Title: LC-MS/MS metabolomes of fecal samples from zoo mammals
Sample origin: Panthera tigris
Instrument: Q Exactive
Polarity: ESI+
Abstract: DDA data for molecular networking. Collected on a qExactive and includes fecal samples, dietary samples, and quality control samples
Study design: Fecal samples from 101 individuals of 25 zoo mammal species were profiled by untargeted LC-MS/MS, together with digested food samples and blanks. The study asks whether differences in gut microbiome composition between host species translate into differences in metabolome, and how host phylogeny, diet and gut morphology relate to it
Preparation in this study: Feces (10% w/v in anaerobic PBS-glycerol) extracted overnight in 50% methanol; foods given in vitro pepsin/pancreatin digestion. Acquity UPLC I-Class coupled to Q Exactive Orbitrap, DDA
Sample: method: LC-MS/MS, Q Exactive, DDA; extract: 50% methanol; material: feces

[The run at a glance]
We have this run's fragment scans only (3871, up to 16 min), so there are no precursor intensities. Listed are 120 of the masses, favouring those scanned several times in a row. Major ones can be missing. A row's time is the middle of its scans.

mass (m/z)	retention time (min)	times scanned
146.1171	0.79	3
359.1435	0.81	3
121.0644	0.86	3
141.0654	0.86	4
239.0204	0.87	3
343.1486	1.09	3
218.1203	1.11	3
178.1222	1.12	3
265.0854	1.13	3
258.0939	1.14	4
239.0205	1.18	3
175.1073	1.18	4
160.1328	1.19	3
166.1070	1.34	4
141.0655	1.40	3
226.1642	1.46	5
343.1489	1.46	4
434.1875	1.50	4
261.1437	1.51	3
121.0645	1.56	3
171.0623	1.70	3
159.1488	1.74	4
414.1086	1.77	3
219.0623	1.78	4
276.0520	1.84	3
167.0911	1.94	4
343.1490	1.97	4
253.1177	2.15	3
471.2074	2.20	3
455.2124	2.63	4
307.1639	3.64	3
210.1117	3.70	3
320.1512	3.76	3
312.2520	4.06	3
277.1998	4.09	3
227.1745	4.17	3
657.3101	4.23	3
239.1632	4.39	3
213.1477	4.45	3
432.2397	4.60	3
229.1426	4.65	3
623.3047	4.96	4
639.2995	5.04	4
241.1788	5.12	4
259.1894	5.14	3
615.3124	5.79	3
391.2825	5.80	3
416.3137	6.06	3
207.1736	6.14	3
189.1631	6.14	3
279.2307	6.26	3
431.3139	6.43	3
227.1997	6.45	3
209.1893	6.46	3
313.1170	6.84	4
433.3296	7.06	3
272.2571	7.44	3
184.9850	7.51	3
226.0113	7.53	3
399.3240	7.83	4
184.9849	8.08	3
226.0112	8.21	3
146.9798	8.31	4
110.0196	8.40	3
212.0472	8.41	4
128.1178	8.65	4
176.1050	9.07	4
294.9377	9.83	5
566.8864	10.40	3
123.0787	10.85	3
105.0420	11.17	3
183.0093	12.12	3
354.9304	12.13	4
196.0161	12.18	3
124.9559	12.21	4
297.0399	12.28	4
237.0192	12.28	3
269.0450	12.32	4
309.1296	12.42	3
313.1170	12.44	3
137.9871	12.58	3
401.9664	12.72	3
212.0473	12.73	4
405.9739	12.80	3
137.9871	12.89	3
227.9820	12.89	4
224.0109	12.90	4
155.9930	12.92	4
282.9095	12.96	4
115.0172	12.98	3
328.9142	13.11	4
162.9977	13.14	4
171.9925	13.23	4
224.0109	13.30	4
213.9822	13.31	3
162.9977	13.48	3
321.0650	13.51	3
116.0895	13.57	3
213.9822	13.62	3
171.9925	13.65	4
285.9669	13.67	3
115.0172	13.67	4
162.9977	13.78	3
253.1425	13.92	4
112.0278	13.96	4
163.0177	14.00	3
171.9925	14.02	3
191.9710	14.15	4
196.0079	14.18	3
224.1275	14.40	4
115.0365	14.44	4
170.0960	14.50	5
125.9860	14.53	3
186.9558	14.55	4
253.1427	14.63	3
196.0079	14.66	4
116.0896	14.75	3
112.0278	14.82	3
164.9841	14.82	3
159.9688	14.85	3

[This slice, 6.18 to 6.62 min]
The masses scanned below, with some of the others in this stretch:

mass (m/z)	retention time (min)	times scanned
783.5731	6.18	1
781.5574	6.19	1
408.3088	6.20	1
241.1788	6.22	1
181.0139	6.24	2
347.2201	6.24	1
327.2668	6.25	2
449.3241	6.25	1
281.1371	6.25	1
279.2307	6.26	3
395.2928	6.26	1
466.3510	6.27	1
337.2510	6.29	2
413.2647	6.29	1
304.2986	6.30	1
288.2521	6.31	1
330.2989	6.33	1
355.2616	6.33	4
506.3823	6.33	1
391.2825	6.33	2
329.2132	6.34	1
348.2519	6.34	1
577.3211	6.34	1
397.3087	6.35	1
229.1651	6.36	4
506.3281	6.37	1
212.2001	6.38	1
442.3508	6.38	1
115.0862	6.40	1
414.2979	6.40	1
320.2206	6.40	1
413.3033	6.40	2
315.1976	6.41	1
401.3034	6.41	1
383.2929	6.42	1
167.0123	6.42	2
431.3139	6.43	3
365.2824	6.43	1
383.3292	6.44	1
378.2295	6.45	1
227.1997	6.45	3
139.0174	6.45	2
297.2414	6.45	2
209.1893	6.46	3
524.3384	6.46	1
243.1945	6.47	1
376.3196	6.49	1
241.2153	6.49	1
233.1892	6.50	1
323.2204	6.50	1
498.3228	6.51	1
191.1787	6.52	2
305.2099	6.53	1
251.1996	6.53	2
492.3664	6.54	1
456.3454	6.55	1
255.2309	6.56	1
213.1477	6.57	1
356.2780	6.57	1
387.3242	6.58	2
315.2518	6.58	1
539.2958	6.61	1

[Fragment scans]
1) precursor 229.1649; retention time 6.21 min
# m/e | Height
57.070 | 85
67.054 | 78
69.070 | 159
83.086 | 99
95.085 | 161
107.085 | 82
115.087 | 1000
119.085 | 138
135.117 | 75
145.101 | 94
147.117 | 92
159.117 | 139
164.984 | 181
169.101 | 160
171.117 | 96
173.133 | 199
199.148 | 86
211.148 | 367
Possibly a dimer of the ion at 115.087. Low-mass fragments fit 115.087 C5H11N2O+. No confident formula. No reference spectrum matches.

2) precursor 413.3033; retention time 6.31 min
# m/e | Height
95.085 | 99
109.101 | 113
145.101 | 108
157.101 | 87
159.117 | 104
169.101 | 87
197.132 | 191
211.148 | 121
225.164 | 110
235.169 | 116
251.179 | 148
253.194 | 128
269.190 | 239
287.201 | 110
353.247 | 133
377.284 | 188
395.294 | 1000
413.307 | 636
Level 3: related to the [M+H-2H2O]+ ion of trihydroxycholestanoic acid, CC(CCCC(C)C1CCC2C3C(O)CC4CC(O)CCC4(C)C3CC(O)C12C)C(=O)O, with -H2 (-2.0157 Da). (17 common, 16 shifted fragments) That gives C27H41O3+. The scaffold is a hypothesis.
Peak formulas, by exact mass:
- 95.085 C7H11+
- 109.101 C8H13+
- 145.101 C11H13+
- 157.101 C12H13+
- 159.117 C12H15+
- 169.101 C13H13+
- 197.132 C15H17+
- 211.148 C16H19+
- 225.164 C17H21+
- 235.169 C15H23O2+
- 251.179 C19H23+
- 253.194 C19H25+
- 287.201 C19H27O2+
- 353.247 C24H33O2+
- 377.284 C27H37O+
- 395.294 C27H39O2+
- 413.307 C27H41O3+ (precursor)

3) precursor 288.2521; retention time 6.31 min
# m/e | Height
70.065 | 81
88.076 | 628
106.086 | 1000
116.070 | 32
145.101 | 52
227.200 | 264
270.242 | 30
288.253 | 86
Neutral formula C16H33NO3 ([M+H]+); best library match Lauryl diethanolamide, SMILES CCCCCCCCCCCC(=O)N(CCO)CCO. The spectrum does not place double bonds or branches.
Peak formulas, by exact mass:
- 70.065 C4H8N+
- 88.076 C4H10NO+
- 106.086 C4H12NO2+
- 227.200 C14H27O2+
- 270.242 C16H32NO2+
- 288.253 C16H34NO3+ (precursor)

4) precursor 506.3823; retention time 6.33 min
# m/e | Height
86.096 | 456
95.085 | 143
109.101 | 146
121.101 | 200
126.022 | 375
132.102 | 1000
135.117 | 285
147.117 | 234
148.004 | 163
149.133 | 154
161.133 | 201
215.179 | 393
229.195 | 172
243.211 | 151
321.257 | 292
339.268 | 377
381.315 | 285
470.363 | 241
Likely formula C30H51NO5 ([M+H]+, ion C30H52NO5+). Class: Steroids and steroid derivatives.
Chance of each structure for C30H51NO5 [M+H]+:
- leucinodeoxycholic acid, CC(C)CC(NC(=O)CCC(C)C1CCC2C3CCC4CC(O)CCC4(C)C3CC(O)C12C)C(=O)O, p=49%
- Ile-DCA, CCC(C)C(NC(=O)CCC(C)C1CCC2C3CCC4CC(O)CCC4(C)C3CC(O)C12C)C(=O)O, p=11%
- Leucine conjugated chenodeoxycholic acid, CC(C)CC(NC(=O)CCC(C)C1CCC2C3C(O)CC4CC(O)CCC4(C)C3CCC12C)C(=O)O, p=3%
- not listed, p=37%
Peak formulas, by exact mass:
- 86.096 C5H12N+
- 95.085 C7H11+
- 109.101 C8H13+
- 121.101 C9H13+
- 132.102 C6H14NO2+
- 135.117 C10H15+
- 147.117 C11H15+
- 149.133 C11H17+
- 161.133 C12H17+
- 215.179 C16H23+
- 229.195 C17H25+
- 243.211 C18H27+
- 381.315 C27H41O+
- 470.363 C30H48NO3+

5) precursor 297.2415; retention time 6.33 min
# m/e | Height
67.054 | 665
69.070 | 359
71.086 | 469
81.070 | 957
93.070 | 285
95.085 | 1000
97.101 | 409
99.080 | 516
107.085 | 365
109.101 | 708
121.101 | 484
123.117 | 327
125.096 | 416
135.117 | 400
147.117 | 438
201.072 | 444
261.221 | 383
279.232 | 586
Tentatively the lipid FA 18:1;O2 (C18H34O4, [M+H-H2O]+).
Peak formulas, by exact mass:
- 67.054 C5H7+
- 69.070 C5H9+
- 71.086 C5H11+
- 81.070 C6H9+
- 93.070 C7H9+
- 95.085 C7H11+
- 97.101 C7H13+
- 99.080 C6H11O+
- 107.085 C8H11+
- 109.101 C8H13+
- 121.101 C9H13+
- 123.117 C9H15+
- 125.096 C8H13O+
- 135.117 C10H15+
- 147.117 C11H15+
- 261.221 C18H29O+
- 279.232 C18H31O2+

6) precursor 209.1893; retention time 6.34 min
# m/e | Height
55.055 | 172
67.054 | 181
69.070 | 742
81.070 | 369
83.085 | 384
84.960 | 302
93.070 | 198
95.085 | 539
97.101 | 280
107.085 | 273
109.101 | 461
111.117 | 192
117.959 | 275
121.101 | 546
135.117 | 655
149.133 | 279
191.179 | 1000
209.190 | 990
Composition C14H25O+; not identified further.
Peak formulas, by exact mass:
- 55.055 C4H7+
- 67.054 C5H7+
- 69.070 C5H9+
- 81.070 C6H9+
- 83.085 C6H11+
- 93.070 C7H9+
- 95.085 C7H11+
- 97.101 C7H13+
- 107.085 C8H11+
- 109.101 C8H13+
- 111.117 C8H15+
- 121.101 C9H13+
- 135.117 C10H15+
- 149.133 C11H17+
- 191.179 C14H23+
- 209.190 C14H25O+ (precursor)

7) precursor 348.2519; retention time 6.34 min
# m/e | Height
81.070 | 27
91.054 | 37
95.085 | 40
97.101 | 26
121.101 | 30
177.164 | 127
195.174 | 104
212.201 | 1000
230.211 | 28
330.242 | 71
Composition C21H34NO3+; not identified further.
Peak formulas, by exact mass:
- 177.164 C13H21+
- 195.174 C13H23O+
- 212.201 C13H26NO+
- 330.242 C21H32NO2+

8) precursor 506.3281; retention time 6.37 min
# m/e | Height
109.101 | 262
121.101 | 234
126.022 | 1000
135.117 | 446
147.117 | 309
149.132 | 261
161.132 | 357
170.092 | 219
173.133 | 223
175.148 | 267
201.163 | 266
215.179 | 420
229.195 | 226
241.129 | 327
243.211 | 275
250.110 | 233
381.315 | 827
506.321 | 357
Composition C29H48NO4S+; not identified further. Class: Steroids and steroid derivatives.
Peak formulas, by exact mass:
- 109.101 C8H13+
- 121.101 C9H13+
- 126.022 C2H8NO3S+
- 135.117 C10H15+
- 147.117 C11H15+
- 149.132 C11H17+
- 161.132 C12H17+
- 173.133 C13H17+
- 175.148 C13H19+
- 201.163 C15H21+
- 215.179 C16H23+
- 229.195 C17H25+
- 243.211 C18H27+
- 250.110 C10H20NO4S+
- 381.315 C27H41O+

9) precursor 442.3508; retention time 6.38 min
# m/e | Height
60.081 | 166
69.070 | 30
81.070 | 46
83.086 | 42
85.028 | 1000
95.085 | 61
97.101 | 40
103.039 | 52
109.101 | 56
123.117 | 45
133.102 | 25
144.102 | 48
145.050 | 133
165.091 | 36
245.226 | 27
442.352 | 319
Fragments are those of a acylcarnitine. Mass fits CAR 18:1;O, C25H47NO5, as [M+H]+.
Peak formulas, by exact mass:
- 60.081 C3H10N+
- 81.070 C6H9+
- 83.086 C6H11+
- 85.028 C4H5O2+
- 95.085 C7H11+
- 103.039 C4H7O3+
- 109.101 C8H13+
- 123.117 C9H15+
- 144.102 C7H14NO2+
- 145.050 C6H9O4+
- 442.352 C25H48NO5+ (precursor)

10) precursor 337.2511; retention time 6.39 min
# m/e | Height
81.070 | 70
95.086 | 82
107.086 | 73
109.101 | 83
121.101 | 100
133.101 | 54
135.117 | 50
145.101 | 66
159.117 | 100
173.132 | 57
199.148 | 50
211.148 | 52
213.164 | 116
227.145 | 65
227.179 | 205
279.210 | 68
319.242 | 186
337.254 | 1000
Composition C24H33O+; not identified further.
Peak formulas, by exact mass:
- 81.070 C6H9+
- 95.086 C7H11+
- 107.086 C8H11+
- 109.101 C8H13+
- 121.101 C9H13+
- 133.101 C10H13+
- 135.117 C10H15+
- 145.101 C11H13+
- 159.117 C12H15+
- 173.132 C13H17+
- 199.148 C15H19+
- 211.148 C16H19+
- 213.164 C16H21+
- 227.179 C17H23+
- 279.210 C21H27+
- 319.242 C24H31+
- 337.254 C24H33O+ (precursor)

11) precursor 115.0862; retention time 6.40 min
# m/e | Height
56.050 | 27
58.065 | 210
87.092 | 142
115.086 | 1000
Likely formula C5H10N2O ([M+H]+, ion C5H11N2O+).
Chance of each structure for C5H10N2O [M+H]+:
- 1,3-Dimethyl-2-imidazolidinone, CN1CCN(C)C1=O, p=34%
- 1-methylpiperazin-2-one, CN1CCNCC1=O, p=7%
- not listed, p=59%
Peak formulas, by exact mass:
- 56.050 C3H6N+
- 58.065 C3H8N+
- 87.092 C4H11N2+
- 115.086 C5H11N2O+ (precursor)

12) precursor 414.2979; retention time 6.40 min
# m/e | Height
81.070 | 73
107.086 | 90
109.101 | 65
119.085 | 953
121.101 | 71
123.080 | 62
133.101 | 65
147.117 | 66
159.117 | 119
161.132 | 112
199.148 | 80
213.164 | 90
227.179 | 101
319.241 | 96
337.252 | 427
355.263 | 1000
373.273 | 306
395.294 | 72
Composition C26H40NO3+; not identified further. Another ion of the same compound would help confirm this.
Peak formulas, by exact mass:
- 81.070 C6H9+
- 107.086 C8H11+
- 109.101 C8H13+
- 119.085 C9H11+
- 121.101 C9H13+
- 123.080 C8H11O+
- 133.101 C10H13+
- 147.117 C11H15+
- 159.117 C12H15+
- 161.132 C12H17+
- 199.148 C15H19+
- 213.164 C16H21+
- 227.179 C17H23+
- 319.241 C24H31+
- 337.252 C24H33O+
- 355.263 C24H35O2+
- 373.273 C24H37O3+

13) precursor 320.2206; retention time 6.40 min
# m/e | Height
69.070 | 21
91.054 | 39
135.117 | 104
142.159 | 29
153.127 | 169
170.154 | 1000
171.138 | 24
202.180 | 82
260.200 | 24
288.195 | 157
Likely formula C19H29NO3 ([M+H]+, ion C19H30NO3+). Class: Benzene and substituted derivatives.
Chance of each structure for C19H29NO3 [M+H]+:
- COC(=O)CCCCCCCCCNC(=O)Cc1ccccc1 (in silico), p=16%
- 11-[(2-phenylacetyl)amino]undecanoic acid, O=C(O)CCCCCCCCCCNC(=O)Cc1ccccc1, p=5%
- not listed, p=79%
Peak formulas, by exact mass:
- 135.117 C10H15+
- 153.127 C10H17O+
- 170.154 C10H20NO+
- 202.180 C11H24NO2+
- 288.195 C18H26NO2+

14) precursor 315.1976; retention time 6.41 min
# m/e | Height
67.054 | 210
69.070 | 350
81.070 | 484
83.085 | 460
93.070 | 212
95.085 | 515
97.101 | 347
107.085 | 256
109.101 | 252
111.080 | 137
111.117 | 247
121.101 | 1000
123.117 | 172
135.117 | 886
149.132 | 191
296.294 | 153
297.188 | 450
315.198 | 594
Tentative composition C17H31O3S+.
Chance of each structure for C17H30O3S [M+H]+:
- 12-pentylsulfinyldodeca-9,11-dienoic acid, CCCCCS(=O)C=CC=CCCCCCCCC(=O)O, p=16%
- not listed, p=84%
Peak formulas, by exact mass:
- 67.054 C5H7+
- 69.070 C5H9+
- 81.070 C6H9+
- 83.085 C6H11+
- 93.070 C7H9+
- 95.085 C7H11+
- 97.101 C7H13+
- 107.085 C8H11+
- 109.101 C8H13+
- 111.080 C7H11O+
- 111.117 C8H15+
- 121.101 C9H13+
- 123.117 C9H15+
- 135.117 C10H15+
- 149.132 C11H17+
- 297.188 C17H29O2S+
- 315.198 C17H31O3S+ (precursor)

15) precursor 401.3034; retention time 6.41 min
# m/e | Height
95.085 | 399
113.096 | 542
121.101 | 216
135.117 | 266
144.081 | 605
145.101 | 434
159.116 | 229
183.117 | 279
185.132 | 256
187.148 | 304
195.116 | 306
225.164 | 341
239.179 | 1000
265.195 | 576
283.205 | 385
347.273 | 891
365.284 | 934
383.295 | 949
Composition C26H41O3+; not identified further.
Peak formulas, by exact mass:
- 95.085 C7H11+
- 113.096 C7H13O+
- 121.101 C9H13+
- 135.117 C10H15+
- 145.101 C11H13+
- 159.116 C12H15+
- 183.117 C14H15+
- 185.132 C14H17+
- 187.148 C14H19+
- 195.116 C15H15+
- 225.164 C17H21+
- 239.179 C18H23+
- 283.205 C20H27O+
- 347.273 C26H35+
- 365.284 C26H37O+
- 383.295 C26H39O2+

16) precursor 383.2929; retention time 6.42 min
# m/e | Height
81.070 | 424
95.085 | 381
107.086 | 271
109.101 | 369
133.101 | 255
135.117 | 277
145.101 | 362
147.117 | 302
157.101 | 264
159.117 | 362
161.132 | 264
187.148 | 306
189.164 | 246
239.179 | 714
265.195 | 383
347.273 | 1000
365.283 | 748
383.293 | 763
Composition C26H39O2+; not identified further.
Peak formulas, by exact mass:
- 81.070 C6H9+
- 95.085 C7H11+
- 107.086 C8H11+
- 109.101 C8H13+
- 133.101 C10H13+
- 135.117 C10H15+
- 145.101 C11H13+
- 147.117 C11H15+
- 157.101 C12H13+
- 159.117 C12H15+
- 161.132 C12H17+
- 187.148 C14H19+
- 189.164 C14H21+
- 239.179 C18H23+
- 265.195 C20H25+
- 347.273 C26H35+
- 365.283 C26H37O+
- 383.293 C26H39O2+ (precursor)

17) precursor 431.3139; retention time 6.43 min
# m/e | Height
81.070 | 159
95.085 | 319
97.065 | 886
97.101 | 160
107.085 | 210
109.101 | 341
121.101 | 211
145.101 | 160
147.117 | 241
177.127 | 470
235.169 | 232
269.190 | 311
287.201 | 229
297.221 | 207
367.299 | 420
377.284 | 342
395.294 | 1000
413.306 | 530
Level 3: C27H42O4 | [M+H]+ | CC(CCCC(C)C1CCC2C3C(O)CC4=CC(=O)CCC4(C)C3CCC12C)C(=O)O or isomer Alternative with the same formula: CC(CCCC(C)C1CCC2C3C(O)C=C4CC(=O)CCC4(C)C3CCC12C)C(=O)O.
Peak formulas, by exact mass:
- 81.070 C6H9+
- 95.085 C7H11+
- 97.065 C6H9O+
- 107.085 C8H11+
- 109.101 C8H13+
- 121.101 C9H13+
- 145.101 C11H13+
- 147.117 C11H15+
- 177.127 C12H17O+
- 269.190 C19H25O+
- 297.221 C21H29O+
- 367.299 C26H39O+
- 377.284 C27H37O+
- 395.294 C27H39O2+
- 413.306 C27H41O3+

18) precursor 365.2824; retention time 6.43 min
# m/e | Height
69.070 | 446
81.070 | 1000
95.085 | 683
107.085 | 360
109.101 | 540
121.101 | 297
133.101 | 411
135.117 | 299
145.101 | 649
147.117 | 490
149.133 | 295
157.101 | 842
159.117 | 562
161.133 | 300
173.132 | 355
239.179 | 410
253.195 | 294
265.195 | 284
Composition C26H37O+; not identified further. Possibly formed in the source.
Peak formulas, by exact mass:
- 69.070 C5H9+
- 81.070 C6H9+
- 95.085 C7H11+
- 107.085 C8H11+
- 109.101 C8H13+
- 121.101 C9H13+
- 133.101 C10H13+
- 135.117 C10H15+
- 145.101 C11H13+
- 147.117 C11H15+
- 149.133 C11H17+
- 157.101 C12H13+
- 159.117 C12H15+
- 161.133 C12H17+
- 173.132 C13H17+
- 239.179 C18H23+
- 253.195 C19H25+
- 265.195 C20H25+

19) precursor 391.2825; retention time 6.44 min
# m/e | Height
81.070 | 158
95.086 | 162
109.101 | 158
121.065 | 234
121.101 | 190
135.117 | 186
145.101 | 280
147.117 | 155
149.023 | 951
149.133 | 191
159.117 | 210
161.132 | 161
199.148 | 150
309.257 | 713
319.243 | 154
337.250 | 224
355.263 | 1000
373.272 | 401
Composition C24H39O4+; not identified further. Class: Steroids and steroid derivatives.
Peak formulas, by exact mass:
- 81.070 C6H9+
- 95.086 C7H11+
- 109.101 C8H13+
- 121.065 C8H9O+
- 121.101 C9H13+
- 135.117 C10H15+
- 145.101 C11H13+
- 147.117 C11H15+
- 149.023 C8H5O3+
- 149.133 C11H17+
- 159.117 C12H15+
- 161.132 C12H17+
- 199.148 C15H19+
- 309.257 C23H33+
- 319.243 C24H31+
- 355.263 C24H35O2+

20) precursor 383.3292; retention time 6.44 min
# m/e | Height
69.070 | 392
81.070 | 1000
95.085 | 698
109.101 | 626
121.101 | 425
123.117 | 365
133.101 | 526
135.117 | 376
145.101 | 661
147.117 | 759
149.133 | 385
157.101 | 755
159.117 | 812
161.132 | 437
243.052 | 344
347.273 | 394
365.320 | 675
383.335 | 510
Neutral formula C27H44O2 ([M+H-H2O]+); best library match 24-oxocholesterol (LMST01010133), SMILES CC(C)C(=O)CCC(C)C1CCC2C3CC=C4CC(O)CCC4(C)C3CCC12C.
Peak formulas, by exact mass:
- 69.070 C5H9+
- 81.070 C6H9+
- 95.085 C7H11+
- 109.101 C8H13+
- 121.101 C9H13+
- 123.117 C9H15+
- 133.101 C10H13+
- 135.117 C10H15+
- 145.101 C11H13+
- 147.117 C11H15+
- 149.133 C11H17+
- 157.101 C12H13+
- 159.117 C12H15+
- 161.132 C12H17+
- 365.320 C27H41+
- 383.335 C27H43O+ (precursor)

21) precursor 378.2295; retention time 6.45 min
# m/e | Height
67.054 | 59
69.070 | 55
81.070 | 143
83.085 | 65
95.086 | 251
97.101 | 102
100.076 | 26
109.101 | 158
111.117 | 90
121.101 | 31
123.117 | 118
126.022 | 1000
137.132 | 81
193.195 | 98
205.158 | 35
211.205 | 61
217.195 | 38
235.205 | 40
Likely formula C18H35NO5S ([M+H]+, ion C18H36NO5S+).
Peak formulas, by exact mass:
- 67.054 C5H7+
- 69.070 C5H9+
- 81.070 C6H9+
- 83.085 C6H11+
- 95.086 C7H11+
- 97.101 C7H13+
- 109.101 C8H13+
- 111.117 C8H15+
- 123.117 C9H15+
- 126.022 C2H8NO3S+
- 137.132 C10H17+
- 193.195 C14H25+
- 211.205 C14H27O+
- 235.205 C16H27O+

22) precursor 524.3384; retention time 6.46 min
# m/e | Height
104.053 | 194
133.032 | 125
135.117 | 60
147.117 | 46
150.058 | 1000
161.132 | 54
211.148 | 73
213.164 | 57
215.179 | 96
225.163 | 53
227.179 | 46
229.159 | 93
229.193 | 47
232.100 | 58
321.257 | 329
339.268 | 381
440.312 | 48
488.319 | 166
Putatively Met-DCA (C29H49NO5S, [M+H]+): CSCCC(NC(=O)CCC(C)C1CCC2C3CCC4CC(O)CCC4(C)C3CC(O)C12C)C(=O)O Alternative with the same formula: Met-HDCA (CSCCC(NC(=O)CCC(C)C1CCC2C3CC(O)C4CC(O)CCC4(C)C3CCC12C)C(=O)O).
Peak formulas, by exact mass:
- 104.053 C4H10NS+
- 133.032 C5H9O2S+
- 135.117 C10H15+
- 147.117 C11H15+
- 150.058 C5H12NO2S+
- 161.132 C12H17+
- 211.148 C16H19+
- 213.164 C16H21+
- 215.179 C16H23+
- 225.163 C17H21+
- 227.179 C17H23+
- 229.159 C16H21O+
- 232.100 C10H18NO3S+
- 339.268 C24H35O+
- 488.319 C29H46NO3S+

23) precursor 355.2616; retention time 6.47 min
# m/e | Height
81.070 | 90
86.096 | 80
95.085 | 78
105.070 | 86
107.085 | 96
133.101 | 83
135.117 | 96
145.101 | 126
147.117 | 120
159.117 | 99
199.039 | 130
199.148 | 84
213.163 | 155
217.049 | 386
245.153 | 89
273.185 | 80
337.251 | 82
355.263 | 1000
Low-mass fragments fit 159.117 C12H15+, 147.117 C11H15+, 145.101 C11H13+, 135.117 C10H15+, 133.101 C10H13+, 107.085 C8H11+, 105.070 C8H9+, 95.085 C7H11+, 86.096 C5H12N+, 81.070 C6H9+. No confident formula. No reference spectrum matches.

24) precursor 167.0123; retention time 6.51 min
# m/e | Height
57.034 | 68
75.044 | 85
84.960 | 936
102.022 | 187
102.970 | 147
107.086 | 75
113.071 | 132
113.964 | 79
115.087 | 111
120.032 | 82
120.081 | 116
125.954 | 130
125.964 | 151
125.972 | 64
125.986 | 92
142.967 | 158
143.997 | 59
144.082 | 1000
Likely calcium adduct ion: CaC5H7N2O2+.

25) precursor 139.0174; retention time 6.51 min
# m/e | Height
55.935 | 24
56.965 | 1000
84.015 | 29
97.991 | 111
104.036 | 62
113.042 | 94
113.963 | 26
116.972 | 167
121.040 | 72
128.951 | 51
Likely calcium adduct ion: CaC4H7N2O+.

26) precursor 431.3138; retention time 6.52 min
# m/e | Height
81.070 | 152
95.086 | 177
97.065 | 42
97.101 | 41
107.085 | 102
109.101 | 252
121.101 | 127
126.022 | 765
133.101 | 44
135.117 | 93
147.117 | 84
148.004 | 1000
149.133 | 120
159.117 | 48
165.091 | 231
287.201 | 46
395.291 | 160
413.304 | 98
Tentative composition C27H43O4+.

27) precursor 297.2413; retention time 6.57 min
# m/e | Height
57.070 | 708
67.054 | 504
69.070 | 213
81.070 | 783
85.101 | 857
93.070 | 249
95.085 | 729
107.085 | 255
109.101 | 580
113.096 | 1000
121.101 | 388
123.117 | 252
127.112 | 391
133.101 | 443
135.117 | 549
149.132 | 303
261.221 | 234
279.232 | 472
Composition C18H33O3+; not identified further.
Peak formulas, by exact mass:
- 57.070 C4H9+
- 67.054 C5H7+
- 69.070 C5H9+
- 81.070 C6H9+
- 85.101 C6H13+
- 93.070 C7H9+
- 95.085 C7H11+
- 107.085 C8H11+
- 109.101 C8H13+
- 113.096 C7H13O+
- 121.101 C9H13+
- 123.117 C9H15+
- 127.112 C8H15O+
- 133.101 C10H13+
- 135.117 C10H15+
- 149.132 C11H17+
- 261.221 C18H29O+
- 279.232 C18H31O2+

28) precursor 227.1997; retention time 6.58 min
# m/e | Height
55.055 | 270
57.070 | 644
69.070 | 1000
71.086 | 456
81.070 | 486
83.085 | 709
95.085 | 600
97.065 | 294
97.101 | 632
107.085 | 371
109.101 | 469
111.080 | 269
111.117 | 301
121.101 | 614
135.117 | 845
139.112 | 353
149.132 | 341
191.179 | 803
Composition C14H27O2+; not identified further.
Peak formulas, by exact mass:
- 55.055 C4H7+
- 57.070 C4H9+
- 69.070 C5H9+
- 71.086 C5H11+
- 81.070 C6H9+
- 83.085 C6H11+
- 95.085 C7H11+
- 97.065 C6H9O+
- 97.101 C7H13+
- 107.085 C8H11+
- 109.101 C8H13+
- 111.080 C7H11O+
- 111.117 C8H15+
- 121.101 C9H13+
- 139.112 C9H15O+
- 149.132 C11H17+
- 191.179 C14H23+

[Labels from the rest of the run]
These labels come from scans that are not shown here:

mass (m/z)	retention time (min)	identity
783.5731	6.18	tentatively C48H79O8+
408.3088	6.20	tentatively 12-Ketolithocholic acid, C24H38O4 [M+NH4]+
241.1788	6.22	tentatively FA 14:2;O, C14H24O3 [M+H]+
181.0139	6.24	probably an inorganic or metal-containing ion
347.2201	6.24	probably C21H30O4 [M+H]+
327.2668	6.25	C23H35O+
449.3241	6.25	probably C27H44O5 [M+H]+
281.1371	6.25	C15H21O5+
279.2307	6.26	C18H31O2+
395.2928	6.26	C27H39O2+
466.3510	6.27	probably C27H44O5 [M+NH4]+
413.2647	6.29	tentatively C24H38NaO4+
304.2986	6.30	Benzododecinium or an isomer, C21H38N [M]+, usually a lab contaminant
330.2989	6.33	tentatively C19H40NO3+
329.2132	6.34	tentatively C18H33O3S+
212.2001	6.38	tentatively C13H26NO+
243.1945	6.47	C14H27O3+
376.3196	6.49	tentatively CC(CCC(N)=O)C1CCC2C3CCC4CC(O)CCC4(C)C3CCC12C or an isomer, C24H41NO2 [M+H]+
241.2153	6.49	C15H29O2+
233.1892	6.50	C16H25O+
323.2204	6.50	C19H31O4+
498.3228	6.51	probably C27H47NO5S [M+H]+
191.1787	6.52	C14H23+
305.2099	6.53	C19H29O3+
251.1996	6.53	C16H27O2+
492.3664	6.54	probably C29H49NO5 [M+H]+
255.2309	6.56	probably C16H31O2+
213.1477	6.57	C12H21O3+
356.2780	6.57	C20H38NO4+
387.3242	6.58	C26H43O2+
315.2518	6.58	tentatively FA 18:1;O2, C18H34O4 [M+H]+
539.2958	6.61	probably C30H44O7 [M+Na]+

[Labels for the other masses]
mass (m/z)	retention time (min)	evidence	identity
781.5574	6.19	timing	probably [2M+H]+ of the molecule that gives 408.3088 (tentatively 12-Ketolithocholic acid)
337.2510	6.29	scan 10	C24H33O+
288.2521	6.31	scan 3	putatively Lauryl diethanolamide or an isomer, C16H33NO3 [M+H]+, usually a lab contaminant
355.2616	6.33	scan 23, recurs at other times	unassigned (perhaps background, or a peak's tail)
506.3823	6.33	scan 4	probably C30H51NO5 [M+H]+
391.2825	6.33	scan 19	C24H39O4+
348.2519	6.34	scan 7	C21H34NO3+
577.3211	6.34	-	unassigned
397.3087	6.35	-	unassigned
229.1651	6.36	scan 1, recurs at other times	unassigned (perhaps background, or a peak's tail)
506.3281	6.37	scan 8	C29H48NO4S+
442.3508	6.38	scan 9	CAR 18:1;O, C25H47NO5 [M+H]+
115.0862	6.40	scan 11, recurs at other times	probably C5H10N2O [M+H]+ (perhaps background, or a peak's tail)
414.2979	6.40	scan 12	probably C26H40NO3+
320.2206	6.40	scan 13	probably C19H29NO3 [M+H]+
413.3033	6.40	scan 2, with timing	probably [M+H-H2O]+ of the molecule that gives 431.3139 (C27H42O4)
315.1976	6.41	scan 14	tentatively C17H31O3S+
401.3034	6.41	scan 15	C26H41O3+
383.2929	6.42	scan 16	C26H39O2+
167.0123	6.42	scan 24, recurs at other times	probably a calcium adduct ion (perhaps background, or a peak's tail)
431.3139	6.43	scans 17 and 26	tentatively CC(CCCC(C)C1CCC2C3C(O)CC4=CC(=O)CCC4(C)C3CCC12C)C(=O)O or an isomer, C27H42O4 [M+H]+
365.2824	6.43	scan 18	probably C26H37O+
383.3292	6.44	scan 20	putatively 24-oxocholesterol (LMST01010133), C27H44O2 [M+H-H2O]+
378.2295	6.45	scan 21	probably C18H35NO5S [M+H]+
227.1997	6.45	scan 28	C14H27O2+
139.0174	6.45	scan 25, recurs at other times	probably a calcium adduct ion (perhaps background, or a peak's tail)
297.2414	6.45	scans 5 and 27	tentatively FA 18:1;O2, C18H34O4 [M+H-H2O]+
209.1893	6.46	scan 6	C14H25O+
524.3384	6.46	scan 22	putatively Met-DCA or an isomer, C29H49NO5S [M+H]+
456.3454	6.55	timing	probably [M+H-2H2O]+ of the molecule that gives 492.3664 (C29H49NO5)

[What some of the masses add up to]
- At 6.20 min, 2 masses probably come from one molecule, tentatively 12-Ketolithocholic acid (C24H38O4): 408.3088 [M+NH4]+ and 781.5574 [2M+H]+.
- At 6.43 min, 2 masses probably come from one molecule, tentatively CC(CCCC(C)C1CCC2C3C(O)CC4=CC(=O)CCC4(C)C3CCC12C)C(=O)O or an isomer (C27H42O4): 431.3139 [M+H]+ and 413.3033 [M+H-H2O]+.
- At 6.54 min, 2 masses probably come from one molecule, C29H49NO5: 492.3664 [M+H]+ and 456.3454 [M+H-2H2O]+.